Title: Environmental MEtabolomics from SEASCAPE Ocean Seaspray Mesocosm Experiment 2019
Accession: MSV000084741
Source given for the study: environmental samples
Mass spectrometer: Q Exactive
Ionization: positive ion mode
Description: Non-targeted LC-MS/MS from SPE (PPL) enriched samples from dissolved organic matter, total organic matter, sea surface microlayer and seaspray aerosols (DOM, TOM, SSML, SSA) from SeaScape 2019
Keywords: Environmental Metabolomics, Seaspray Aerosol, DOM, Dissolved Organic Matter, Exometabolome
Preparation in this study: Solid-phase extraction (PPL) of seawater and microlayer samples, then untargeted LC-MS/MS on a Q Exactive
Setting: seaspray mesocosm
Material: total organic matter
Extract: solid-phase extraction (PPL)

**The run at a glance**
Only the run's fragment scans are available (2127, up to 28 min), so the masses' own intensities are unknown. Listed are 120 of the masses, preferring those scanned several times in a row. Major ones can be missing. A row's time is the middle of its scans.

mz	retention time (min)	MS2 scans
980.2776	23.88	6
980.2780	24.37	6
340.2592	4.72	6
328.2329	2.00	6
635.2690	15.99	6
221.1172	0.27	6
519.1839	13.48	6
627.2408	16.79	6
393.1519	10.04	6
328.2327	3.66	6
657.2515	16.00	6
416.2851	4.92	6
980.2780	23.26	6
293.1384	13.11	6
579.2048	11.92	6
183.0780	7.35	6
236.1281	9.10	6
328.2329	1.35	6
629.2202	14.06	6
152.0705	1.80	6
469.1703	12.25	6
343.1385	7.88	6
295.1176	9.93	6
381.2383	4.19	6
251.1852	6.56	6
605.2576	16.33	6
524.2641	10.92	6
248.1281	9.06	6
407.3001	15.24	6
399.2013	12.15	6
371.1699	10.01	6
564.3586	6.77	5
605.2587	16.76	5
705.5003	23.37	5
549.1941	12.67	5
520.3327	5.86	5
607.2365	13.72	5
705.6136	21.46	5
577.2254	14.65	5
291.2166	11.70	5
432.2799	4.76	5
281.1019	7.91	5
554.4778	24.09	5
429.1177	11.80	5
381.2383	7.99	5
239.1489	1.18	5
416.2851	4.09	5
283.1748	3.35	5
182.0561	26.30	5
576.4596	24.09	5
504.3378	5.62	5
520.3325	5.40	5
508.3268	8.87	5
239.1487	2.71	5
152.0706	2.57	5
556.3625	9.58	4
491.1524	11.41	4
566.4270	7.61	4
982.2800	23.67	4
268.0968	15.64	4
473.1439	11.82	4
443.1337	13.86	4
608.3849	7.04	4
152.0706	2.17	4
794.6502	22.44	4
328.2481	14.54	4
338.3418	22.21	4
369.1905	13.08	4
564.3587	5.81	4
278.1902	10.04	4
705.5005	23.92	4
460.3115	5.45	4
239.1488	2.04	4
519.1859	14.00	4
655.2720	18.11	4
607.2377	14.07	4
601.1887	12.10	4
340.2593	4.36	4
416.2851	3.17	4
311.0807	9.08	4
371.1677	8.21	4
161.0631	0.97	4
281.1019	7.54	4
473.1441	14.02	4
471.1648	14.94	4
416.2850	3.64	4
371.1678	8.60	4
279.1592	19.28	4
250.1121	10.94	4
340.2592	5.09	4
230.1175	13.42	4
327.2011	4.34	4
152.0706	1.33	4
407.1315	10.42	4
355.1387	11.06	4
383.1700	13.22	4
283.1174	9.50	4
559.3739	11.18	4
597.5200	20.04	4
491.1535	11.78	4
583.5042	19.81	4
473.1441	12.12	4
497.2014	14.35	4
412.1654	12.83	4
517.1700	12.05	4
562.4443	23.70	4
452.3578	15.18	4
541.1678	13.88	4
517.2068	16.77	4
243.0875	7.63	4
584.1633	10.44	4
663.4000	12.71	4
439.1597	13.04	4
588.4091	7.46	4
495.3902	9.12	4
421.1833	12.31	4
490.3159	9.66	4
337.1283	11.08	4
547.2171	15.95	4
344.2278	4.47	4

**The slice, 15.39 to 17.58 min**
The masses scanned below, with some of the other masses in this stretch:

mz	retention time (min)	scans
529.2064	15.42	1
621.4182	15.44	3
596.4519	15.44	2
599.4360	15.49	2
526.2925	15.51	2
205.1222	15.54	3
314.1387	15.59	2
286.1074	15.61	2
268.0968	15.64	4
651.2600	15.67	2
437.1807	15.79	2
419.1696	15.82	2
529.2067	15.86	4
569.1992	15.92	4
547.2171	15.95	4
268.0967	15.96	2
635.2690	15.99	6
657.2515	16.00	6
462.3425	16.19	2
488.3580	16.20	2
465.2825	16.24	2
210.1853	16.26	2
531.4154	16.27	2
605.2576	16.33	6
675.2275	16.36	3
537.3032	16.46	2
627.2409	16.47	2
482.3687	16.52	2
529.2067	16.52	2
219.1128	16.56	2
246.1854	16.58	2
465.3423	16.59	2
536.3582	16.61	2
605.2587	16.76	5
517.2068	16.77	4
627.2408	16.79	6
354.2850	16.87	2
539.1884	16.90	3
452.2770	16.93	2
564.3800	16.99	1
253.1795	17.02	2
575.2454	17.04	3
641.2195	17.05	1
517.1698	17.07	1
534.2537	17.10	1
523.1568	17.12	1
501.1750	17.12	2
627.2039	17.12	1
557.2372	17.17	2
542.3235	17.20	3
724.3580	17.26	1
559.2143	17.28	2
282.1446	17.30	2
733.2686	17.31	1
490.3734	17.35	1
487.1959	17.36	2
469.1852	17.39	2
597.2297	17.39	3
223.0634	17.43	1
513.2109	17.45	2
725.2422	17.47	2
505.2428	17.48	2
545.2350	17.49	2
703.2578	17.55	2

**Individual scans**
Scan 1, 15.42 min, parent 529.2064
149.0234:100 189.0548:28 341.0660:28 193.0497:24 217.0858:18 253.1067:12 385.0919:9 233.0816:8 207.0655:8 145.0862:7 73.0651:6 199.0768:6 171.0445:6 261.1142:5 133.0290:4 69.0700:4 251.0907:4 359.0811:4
Tentative composition C28H33O10+.
Peak formulas, by exact mass:
73.0651 C4H9O+
133.0290 C8H5O2+
145.0862 C7H13O3+
149.0234 C8H5O3+
171.0445 C11H7O2+
189.0548 C11H9O3+
193.0497 C10H9O4+
207.0655 C11H11O4+
217.0858 C13H13O3+
233.0816 C13H13O4+
253.1067 C13H17O5+
341.0660 C18H13O7+
385.0919 C20H17O8+

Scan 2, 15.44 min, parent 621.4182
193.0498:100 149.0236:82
Tentatively PPG (10), CC(O)COC(C)COC(C)COC(C)COC(C)COC(C)COC(C)COC(C)COC(C)COC(C)CO or a related isomer (C30H62O11, [M+Na]+). Class: Organooxygen compounds. This ion alone may not settle the call.
Peak formulas, by exact mass:
149.0236 C8H5O3+
193.0498 C10H9O4+

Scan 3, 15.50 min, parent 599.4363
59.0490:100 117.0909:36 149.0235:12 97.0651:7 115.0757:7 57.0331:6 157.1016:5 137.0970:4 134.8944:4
Elutes with scan 2, and the two masses fit one molecule, C30H62O11, as [M+Na]+ there and [M+H]+ here. Likely PPG (10), CC(O)COC(C)COC(C)COC(C)COC(C)COC(C)COC(C)COC(C)COC(C)COC(C)CO (C30H62O11, [M+H]+). Class: Organooxygen compounds.
Ranked candidates for C30H62O11 [M+H]+:
PPG (10), CC(O)COC(C)COC(C)COC(C)COC(C)COC(C)COC(C)COC(C)COC(C)COC(C)CO: 0.72
CC(O)COC(C)COC(C)COC(C)COC(C)COCC(C)OCC(C)OCC(C)OCC(C)OCC(C)O: 0.05
none of these: 0.23
Peak formulas, by exact mass:
57.0331 C3H5O+
59.0490 C3H7O+
97.0651 C6H9O+
115.0757 C6H11O2+
117.0909 C6H13O2+
149.0235 C8H5O3+
157.1016 C12H13+

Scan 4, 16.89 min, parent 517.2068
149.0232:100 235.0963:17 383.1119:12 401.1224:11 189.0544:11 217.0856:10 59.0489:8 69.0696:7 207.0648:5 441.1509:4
Ion C27H33O10+, likely [M+H]+ of C27H32O10; structure open.
Peak formulas, by exact mass:
59.0489 C3H7O+
69.0696 C5H9+
149.0232 C8H5O3+
189.0544 C11H9O3+
207.0648 C11H11O4+
217.0856 C13H13O3+
235.0963 C13H15O4+
383.1119 C21H19O7+
401.1224 C21H21O8+

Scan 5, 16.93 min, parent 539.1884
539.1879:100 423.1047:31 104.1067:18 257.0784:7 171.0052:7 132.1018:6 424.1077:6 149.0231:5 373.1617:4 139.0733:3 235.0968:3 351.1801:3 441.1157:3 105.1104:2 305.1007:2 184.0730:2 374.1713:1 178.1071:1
Ion C27H32NaO10+, likely [M+Na]+ of C27H32O10; structure open.
Peak formulas, by exact mass:
139.0733 C6H12NaO2+
149.0231 C8H5O3+
235.0968 C13H15O4+
257.0784 C13H14NaO4+
351.1801 C19H27O6+
373.1617 C19H26NaO6+
423.1047 C21H20NaO8+
441.1157 C21H22NaO9+ (loss of C6H10O)
539.1879 C27H32NaO10+ (precursor)

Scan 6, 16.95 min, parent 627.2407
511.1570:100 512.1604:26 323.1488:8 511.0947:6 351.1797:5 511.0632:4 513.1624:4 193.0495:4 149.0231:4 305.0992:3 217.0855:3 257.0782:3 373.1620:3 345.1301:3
Ion C31H40NaO12+, likely [M+Na]+ of C31H40O12; structure open. Class: Benzene and substituted derivatives.
Peak formulas, by exact mass:
149.0231 C8H5O3+
193.0495 C10H9O4+
323.1488 C17H23O6+
351.1797 C19H27O6+
511.1570 C25H28NaO10+

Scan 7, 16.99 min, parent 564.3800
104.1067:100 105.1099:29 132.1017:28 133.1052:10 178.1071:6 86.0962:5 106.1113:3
Small ions: 132.1017 C6H14NO2+, 104.1067 C5H14NO+. Commonly read as 104.1067 (choline), though other structures fit.

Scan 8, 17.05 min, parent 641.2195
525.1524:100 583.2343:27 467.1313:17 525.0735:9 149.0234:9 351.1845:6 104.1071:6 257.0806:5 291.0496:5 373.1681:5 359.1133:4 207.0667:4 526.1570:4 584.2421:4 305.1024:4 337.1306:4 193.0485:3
Ion C31H38NaO13+, likely [M+Na]+ of C31H38O13; structure open. This scan alone may not settle the call.
Peak formulas, by exact mass:
149.0234 C8H5O3+
257.0806 C15H13O4+
291.0496 C14H11O7+
359.1133 C19H19O7+
467.1313 C23H24NaO9+

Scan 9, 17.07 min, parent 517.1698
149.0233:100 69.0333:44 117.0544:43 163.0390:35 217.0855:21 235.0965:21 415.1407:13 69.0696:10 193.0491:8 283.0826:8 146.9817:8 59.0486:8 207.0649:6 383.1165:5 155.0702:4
Ion C26H29O11+, likely [M+H]+ of C26H28O11; structure open.
Peak formulas, by exact mass:
59.0486 C3H7O+
69.0333 C4H5O+
69.0696 C5H9+
117.0544 C5H9O3+
149.0233 C8H5O3+
155.0702 C8H11O3+
163.0390 C9H7O3+
193.0491 C10H9O4+
207.0649 C11H11O4+
217.0855 C13H13O3+
235.0965 C13H15O4+

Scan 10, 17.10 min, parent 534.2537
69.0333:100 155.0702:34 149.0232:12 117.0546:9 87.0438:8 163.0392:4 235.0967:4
Ion C24H40NO12+, likely [M+NH4]+ of C24H36O12; structure open. Class: Carboxylic acids and derivatives.
Ranked candidates for C24H36O12 [M+NH4]+:
CC1CC(=O)OC(C)CC(=O)OC(C)CC(=O)OC(C)CC(=O)OC(C)CC(=O)OC(C)CC(=O)O1: 0.41
none of these: 0.59
Peak formulas, by exact mass:
69.0333 C4H5O+
87.0438 C4H7O2+
117.0546 C5H9O3+
149.0232 C8H5O3+
155.0702 C8H11O3+
163.0392 C9H7O3+
235.0967 C13H15O4+

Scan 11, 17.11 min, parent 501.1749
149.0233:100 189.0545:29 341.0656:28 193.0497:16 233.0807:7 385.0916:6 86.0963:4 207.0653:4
Ion C26H29O10+, likely [M+H]+ of C26H28O10; structure open.
Peak formulas, by exact mass:
149.0233 C8H5O3+
189.0545 C11H9O3+
193.0497 C10H9O4+
233.0807 C13H13O4+
341.0656 C18H13O7+
385.0916 C20H17O8+

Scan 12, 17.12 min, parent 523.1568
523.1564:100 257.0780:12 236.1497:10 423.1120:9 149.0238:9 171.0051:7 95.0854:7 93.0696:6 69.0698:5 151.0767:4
Appears at about the same time as scan 11, and together they fit one molecule, C26H28O10, as [M+H]+ there and [M+Na]+ here. That would make the ion C26H28NaO10+.
Peak formulas, by exact mass:
69.0698 C5H9+
93.0696 C7H9+
95.0854 C7H11+
149.0238 C8H5O3+
257.0780 C13H14NaO4+
523.1564 C26H28NaO10+ (precursor)

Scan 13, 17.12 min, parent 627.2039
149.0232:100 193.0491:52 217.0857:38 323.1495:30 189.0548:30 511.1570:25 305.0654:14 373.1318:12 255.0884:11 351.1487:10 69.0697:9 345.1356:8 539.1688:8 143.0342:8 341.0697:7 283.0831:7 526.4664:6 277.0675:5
Ion C30H36NaO13+, likely [M+Na]+ of C30H36O13; structure open.
Peak formulas, by exact mass:
69.0697 C5H9+
143.0342 C6H7O4+
149.0232 C8H5O3+
189.0548 C11H9O3+
193.0491 C10H9O4+
217.0857 C13H13O3+
277.0675 C12H14NaO6+
305.0654 C15H13O7+
323.1495 C17H23O6+
341.0697 C9H18NaO12+
511.1570 C25H28NaO10+

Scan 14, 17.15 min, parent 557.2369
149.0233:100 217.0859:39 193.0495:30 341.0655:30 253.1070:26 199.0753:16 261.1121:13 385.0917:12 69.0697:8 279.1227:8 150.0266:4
Tentative composition C30H37O10+.
Peak formulas, by exact mass:
69.0697 C5H9+
149.0233 C8H5O3+
193.0495 C10H9O4+
199.0753 C13H11O2+
217.0859 C13H13O3+
253.1070 C13H17O5+
261.1121 C15H17O4+
279.1227 C15H19O5+
341.0655 C18H13O7+
385.0917 C20H17O8+

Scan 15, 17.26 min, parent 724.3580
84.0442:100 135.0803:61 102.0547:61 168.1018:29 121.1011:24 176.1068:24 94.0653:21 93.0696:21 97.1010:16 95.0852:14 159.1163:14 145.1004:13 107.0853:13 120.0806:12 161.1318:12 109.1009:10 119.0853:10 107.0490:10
Small ions: 168.1018 C9H14NO2+, 135.0803 C9H11O+, 121.1011 C9H13+, 120.0806 C8H10N+, 119.0853 C9H11+, 109.1009 C8H13+, 107.0853 C8H11+, 107.0490 C7H7O+, 102.0547 C4H8NO2+, 97.1010 C7H13+, 95.0852 C7H11+, 94.0653 C6H8N+, 93.0696 C7H9+, 84.0442 C4H6NO+. Commonly read as 84.0442 (glutamate or glutamine fragment), though other structures fit.

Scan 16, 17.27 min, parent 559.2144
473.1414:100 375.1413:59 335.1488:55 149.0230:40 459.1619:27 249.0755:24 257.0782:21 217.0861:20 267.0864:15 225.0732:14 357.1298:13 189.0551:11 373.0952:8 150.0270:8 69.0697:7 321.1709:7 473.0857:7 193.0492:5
Ion C27H36NaO11+, likely [M+Na]+ of C27H36O11; structure open.
Peak formulas, by exact mass:
69.0697 C5H9+
149.0230 C8H5O3+
189.0551 C11H9O3+
193.0492 C10H9O4+
217.0861 C13H13O3+
225.0732 C9H14NaO5+
249.0755 C13H13O5+
257.0782 C13H14NaO4+
267.0864 C13H15O6+
335.1488 C18H23O6+
357.1298 C18H22NaO6+
375.1413 C18H24NaO7+
459.1619 C22H28NaO9+
473.1414 C22H26NaO10+ (loss of C5H10O)

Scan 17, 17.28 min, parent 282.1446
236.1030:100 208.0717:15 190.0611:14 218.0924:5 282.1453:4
[M+H]+ of C13H19N3O4; best candidate, uncertain: CCOC(=O)C(=CNc1cc(C)nn1C)C(=O)OCC.
Ranked candidates for C13H19N3O4 [M+H]+:
CCOC(=O)C(=CNc1cc(C)nn1C)C(=O)OCC: 0.52
CCOC(=O)C(=CNc1ccnn1CC)C(=O)OCC: 0.06
CCOC(=O)Nc1cc(NC(=O)OCC)c(C)nc1C: 0.05
none of these: 0.37
Peak formulas, by exact mass:
208.0717 C9H10N3O3+ (loss of C4H10O)
218.0924 C11H12N3O2+
236.1030 C11H14N3O3+ (loss of C2H6O)
282.1453 C13H20N3O4+ (precursor)

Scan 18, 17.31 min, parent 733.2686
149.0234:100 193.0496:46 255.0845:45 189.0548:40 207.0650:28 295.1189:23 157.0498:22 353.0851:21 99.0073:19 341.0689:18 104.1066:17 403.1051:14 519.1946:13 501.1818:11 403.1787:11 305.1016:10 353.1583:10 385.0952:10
Ion C34H46NaO16+, likely [M+Na]+ of C34H46O16; structure open. This scan alone may not settle the call.
Peak formulas, by exact mass:
99.0073 C4H3O3+
149.0234 C8H5O3+
157.0498 C7H9O4+
189.0548 C11H9O3+
193.0496 C10H9O4+
207.0650 C11H11O4+
255.0845 C10H16NaO6+
305.1016 C16H17O6+
341.0689 C9H18NaO12+
353.0851 C14H18NaO9+
353.1583 C18H25O7+
385.0952 C11H22NaO13+
403.1051 C11H24NaO14+
501.1818 C19H33O15+

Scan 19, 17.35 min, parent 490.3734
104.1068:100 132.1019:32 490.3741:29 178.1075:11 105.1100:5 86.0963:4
Likely LDGCC 16:0, CCCCCCCCCCCCCCCC(=O)OCC(O)COC(OCC[N+](C)(C)C)C(=O)[O-] or a close isomer (C26H51NO7, [M+H]+).
Peak formulas, by exact mass:
104.1068 C5H14NO+
132.1019 C6H14NO2+
178.1075 C7H16NO4+
490.3741 C26H52NO7+ (precursor)

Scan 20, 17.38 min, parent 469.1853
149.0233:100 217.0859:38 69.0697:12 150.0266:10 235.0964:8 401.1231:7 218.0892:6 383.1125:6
Tentative composition C26H29O8+.
Peak formulas, by exact mass:
69.0697 C5H9+
149.0233 C8H5O3+
217.0859 C13H13O3+
235.0964 C13H15O4+
383.1125 C21H19O7+ (loss of C5H10O)
401.1231 C21H21O8+ (loss of C5H8)

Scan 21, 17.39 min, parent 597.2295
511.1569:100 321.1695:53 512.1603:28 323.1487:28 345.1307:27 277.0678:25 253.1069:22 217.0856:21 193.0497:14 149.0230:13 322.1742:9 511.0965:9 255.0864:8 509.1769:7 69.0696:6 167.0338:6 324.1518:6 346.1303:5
Ion C30H38NaO11+, likely [M+Na]+ of C30H38O11; structure open. This ion alone may not settle the call.
Peak formulas, by exact mass:
69.0696 C5H9+
149.0230 C8H5O3+
167.0338 C8H7O4+
193.0497 C10H9O4+
217.0856 C13H13O3+
253.1069 C13H17O5+
255.0864 C12H15O6+
277.0678 C12H14NaO6+
321.1695 C18H25O5+
323.1487 C17H23O6+
345.1307 C17H22NaO6+
509.1769 C26H30NaO9+ (loss of C4H8O2)
511.1569 C25H28NaO10+ (loss of C5H10O)

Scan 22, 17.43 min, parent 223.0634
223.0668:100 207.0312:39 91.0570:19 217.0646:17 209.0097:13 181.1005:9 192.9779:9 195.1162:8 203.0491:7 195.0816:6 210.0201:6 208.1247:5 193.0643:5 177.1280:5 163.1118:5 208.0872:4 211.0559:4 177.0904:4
Unknown.

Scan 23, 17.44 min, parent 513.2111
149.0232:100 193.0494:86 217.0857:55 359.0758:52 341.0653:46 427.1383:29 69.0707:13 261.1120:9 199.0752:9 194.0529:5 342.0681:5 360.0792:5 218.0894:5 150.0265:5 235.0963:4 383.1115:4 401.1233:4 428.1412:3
Tentative composition C28H33O9+.
Peak formulas, by exact mass:
69.0707 C5H9+
149.0232 C8H5O3+
193.0494 C10H9O4+
199.0752 C13H11O2+
217.0857 C13H13O3+
235.0963 C13H15O4+
261.1120 C15H17O4+
341.0653 C18H13O7+
359.0758 C18H15O8+
427.1383 C23H23O8+ (loss of C5H10O)

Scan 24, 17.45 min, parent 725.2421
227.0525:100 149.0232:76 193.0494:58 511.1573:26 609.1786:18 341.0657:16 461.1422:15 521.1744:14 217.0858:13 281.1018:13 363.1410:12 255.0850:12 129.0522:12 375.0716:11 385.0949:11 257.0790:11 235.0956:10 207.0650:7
Ion C35H42NaO15+, likely [M+Na]+ of C35H42O15; structure open. This scan alone may not settle the call.
Peak formulas, by exact mass:
129.0522 C4H10NaO3+
149.0232 C8H5O3+
193.0494 C10H9O4+
207.0650 C11H11O4+
217.0858 C13H13O3+
227.0525 C8H12NaO6+
235.0956 C13H15O4+
257.0790 C13H14NaO4+
281.1018 C14H17O6+
341.0657 C18H13O7+
363.1410 C17H24NaO7+
375.0716 C18H15O9+
385.0949 C11H22NaO13+
461.1422 C21H26NaO10+
511.1573 C25H28NaO10+
609.1786 C26H34NaO15+

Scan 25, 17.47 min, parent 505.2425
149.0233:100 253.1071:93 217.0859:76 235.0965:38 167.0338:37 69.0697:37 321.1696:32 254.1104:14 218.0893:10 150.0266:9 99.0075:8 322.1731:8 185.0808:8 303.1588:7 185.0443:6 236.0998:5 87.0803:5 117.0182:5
Tentative composition C27H37O9+.
Peak formulas, by exact mass:
69.0697 C5H9+
87.0803 C5H11O+
99.0075 C4H3O3+
117.0182 C4H5O4+
149.0233 C8H5O3+
167.0338 C8H7O4+
185.0443 C8H9O5+
185.0808 C9H13O4+
217.0859 C13H13O3+
235.0965 C13H15O4+
253.1071 C13H17O5+
303.1588 C18H23O4+
321.1696 C18H25O5+

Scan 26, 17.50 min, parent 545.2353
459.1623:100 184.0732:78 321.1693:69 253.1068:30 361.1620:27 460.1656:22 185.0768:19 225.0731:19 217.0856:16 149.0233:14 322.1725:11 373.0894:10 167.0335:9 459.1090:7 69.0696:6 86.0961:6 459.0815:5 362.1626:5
Small ions: 167.0335 C8H7O4+, 86.0961 C5H12N+, 69.0696 C5H9+.

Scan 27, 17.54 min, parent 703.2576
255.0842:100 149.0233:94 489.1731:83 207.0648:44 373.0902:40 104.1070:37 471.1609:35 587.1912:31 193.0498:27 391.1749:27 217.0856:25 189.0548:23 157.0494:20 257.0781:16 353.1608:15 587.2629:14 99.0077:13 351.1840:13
Comes out with scan 24, and the two masses fit one molecule, C35H42O15, as [M+Na]+ there and [M+H]+ here. Without that clue: Ion C33H44NaO15+, likely [M+Na]+ of C33H44O15; structure open.
Peak formulas, by exact mass:
99.0077 C4H3O3+
149.0233 C8H5O3+
157.0494 C7H9O4+
189.0548 C11H9O3+
193.0498 C10H9O4+
207.0648 C11H11O4+
217.0856 C13H13O3+
255.0842 C10H16NaO6+
257.0781 C13H14NaO4+
373.0902 C17H18NaO8+
391.1749 C21H27O7+
489.1731 C23H30NaO10+

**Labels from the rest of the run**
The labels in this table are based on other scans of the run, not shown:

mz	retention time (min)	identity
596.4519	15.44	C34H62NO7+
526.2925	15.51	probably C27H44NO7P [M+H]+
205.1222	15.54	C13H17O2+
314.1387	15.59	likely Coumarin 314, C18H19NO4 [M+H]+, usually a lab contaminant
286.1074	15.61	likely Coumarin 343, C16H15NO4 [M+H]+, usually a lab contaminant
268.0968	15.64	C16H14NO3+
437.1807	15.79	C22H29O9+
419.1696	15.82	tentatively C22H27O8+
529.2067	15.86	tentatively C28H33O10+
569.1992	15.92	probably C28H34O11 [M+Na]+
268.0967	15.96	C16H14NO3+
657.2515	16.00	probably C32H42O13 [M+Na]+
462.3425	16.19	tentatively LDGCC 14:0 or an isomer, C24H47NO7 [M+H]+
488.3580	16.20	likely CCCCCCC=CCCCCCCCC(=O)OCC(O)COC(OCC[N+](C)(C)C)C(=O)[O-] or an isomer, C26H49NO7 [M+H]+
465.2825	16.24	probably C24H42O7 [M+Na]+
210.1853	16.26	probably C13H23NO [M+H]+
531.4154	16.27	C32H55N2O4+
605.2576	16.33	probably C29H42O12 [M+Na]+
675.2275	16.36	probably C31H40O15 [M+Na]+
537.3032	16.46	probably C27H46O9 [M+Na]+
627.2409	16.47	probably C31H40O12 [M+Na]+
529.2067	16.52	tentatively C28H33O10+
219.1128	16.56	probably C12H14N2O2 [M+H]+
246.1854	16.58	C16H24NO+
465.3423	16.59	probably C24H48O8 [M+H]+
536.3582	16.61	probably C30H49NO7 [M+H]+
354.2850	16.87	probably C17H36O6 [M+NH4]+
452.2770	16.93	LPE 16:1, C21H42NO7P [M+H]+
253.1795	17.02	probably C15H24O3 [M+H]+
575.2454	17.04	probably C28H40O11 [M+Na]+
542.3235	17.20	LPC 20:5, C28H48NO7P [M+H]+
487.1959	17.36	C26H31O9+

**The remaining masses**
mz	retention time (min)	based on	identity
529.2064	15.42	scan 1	tentatively C28H33O10+
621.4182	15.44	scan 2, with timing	probably [M+Na]+ of the molecule that gives 599.4360 (likely PPG (10)), usually a lab contaminant
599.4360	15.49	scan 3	likely PPG (10), C30H62O11 [M+H]+, usually a lab contaminant
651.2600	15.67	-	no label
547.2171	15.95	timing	probably [M+H]+ of the molecule that gives 569.1992 (C28H34O11)
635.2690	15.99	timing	probably [M+H]+ of the molecule that gives 657.2515 (C32H42O13)
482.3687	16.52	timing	probably [M+NH4]+ of the molecule that gives 465.3423 (C24H48O8)
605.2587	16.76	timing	probably [M+H]+ of the molecule that gives 627.2408 (C31H40O12)
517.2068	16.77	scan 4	probably C27H32O10 [M+H]+
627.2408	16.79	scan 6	probably C31H40O12 [M+Na]+
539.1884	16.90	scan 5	probably C27H32O10 [M+Na]+
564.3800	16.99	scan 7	no label
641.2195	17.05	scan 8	probably C31H38O13 [M+Na]+
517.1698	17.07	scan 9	probably C26H28O11 [M+H]+
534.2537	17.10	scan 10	probably C24H36O12 [M+NH4]+
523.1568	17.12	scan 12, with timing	probably [M+Na]+ of the molecule that gives 501.1750 (C26H28O10)
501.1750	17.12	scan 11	probably C26H28O10 [M+H]+
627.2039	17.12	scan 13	probably C30H36O13 [M+Na]+
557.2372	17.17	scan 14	tentatively C30H37O10+
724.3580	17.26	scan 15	no label
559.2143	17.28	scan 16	probably C27H36O11 [M+Na]+
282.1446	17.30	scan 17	tentatively CCOC(=O)C(=CNc1cc(C)nn1C)C(=O)OCC, C13H19N3O4 [M+H]+
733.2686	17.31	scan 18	probably C34H46O16 [M+Na]+
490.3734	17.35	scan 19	likely LDGCC 16:0 or an isomer, C26H51NO7 [M+H]+
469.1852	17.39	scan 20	tentatively C26H29O8+
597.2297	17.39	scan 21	probably C30H38O11 [M+Na]+
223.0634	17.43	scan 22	no label
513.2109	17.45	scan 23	tentatively C28H33O9+
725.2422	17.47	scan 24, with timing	probably C35H42O15 [M+Na]+, though it may just be [M+2Na-H]+ of the molecule that gives 703.2578 (C33H44O15)
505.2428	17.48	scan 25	tentatively C27H37O9+
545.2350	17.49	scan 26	no label
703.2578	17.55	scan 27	probably C33H44O15 [M+Na]+

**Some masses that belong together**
- At 15.49 min, 2 masses probably come from one molecule, likely PPG (10) (C30H62O11), usually a lab contaminant: 599.4360 [M+H]+ and 621.4182 [M+Na]+.
- At 15.92 min, 2 masses probably come from one molecule, C28H34O11: 569.1992 [M+Na]+ and 547.2171 [M+H]+.
- At 16.00 min, 2 masses probably come from one molecule, C32H42O13: 657.2515 [M+Na]+ and 635.2690 [M+H]+.
- At 16.59 min, 2 masses probably come from one molecule, C24H48O8: 465.3423 [M+H]+ and 482.3687 [M+NH4]+.
- At 16.79 min, 2 masses probably come from one molecule, C31H40O12: 627.2408 [M+Na]+ and 605.2587 [M+H]+.
- At 17.12 min, 2 masses probably come from one molecule, C26H28O10: 501.1750 [M+H]+ and 523.1568 [M+Na]+.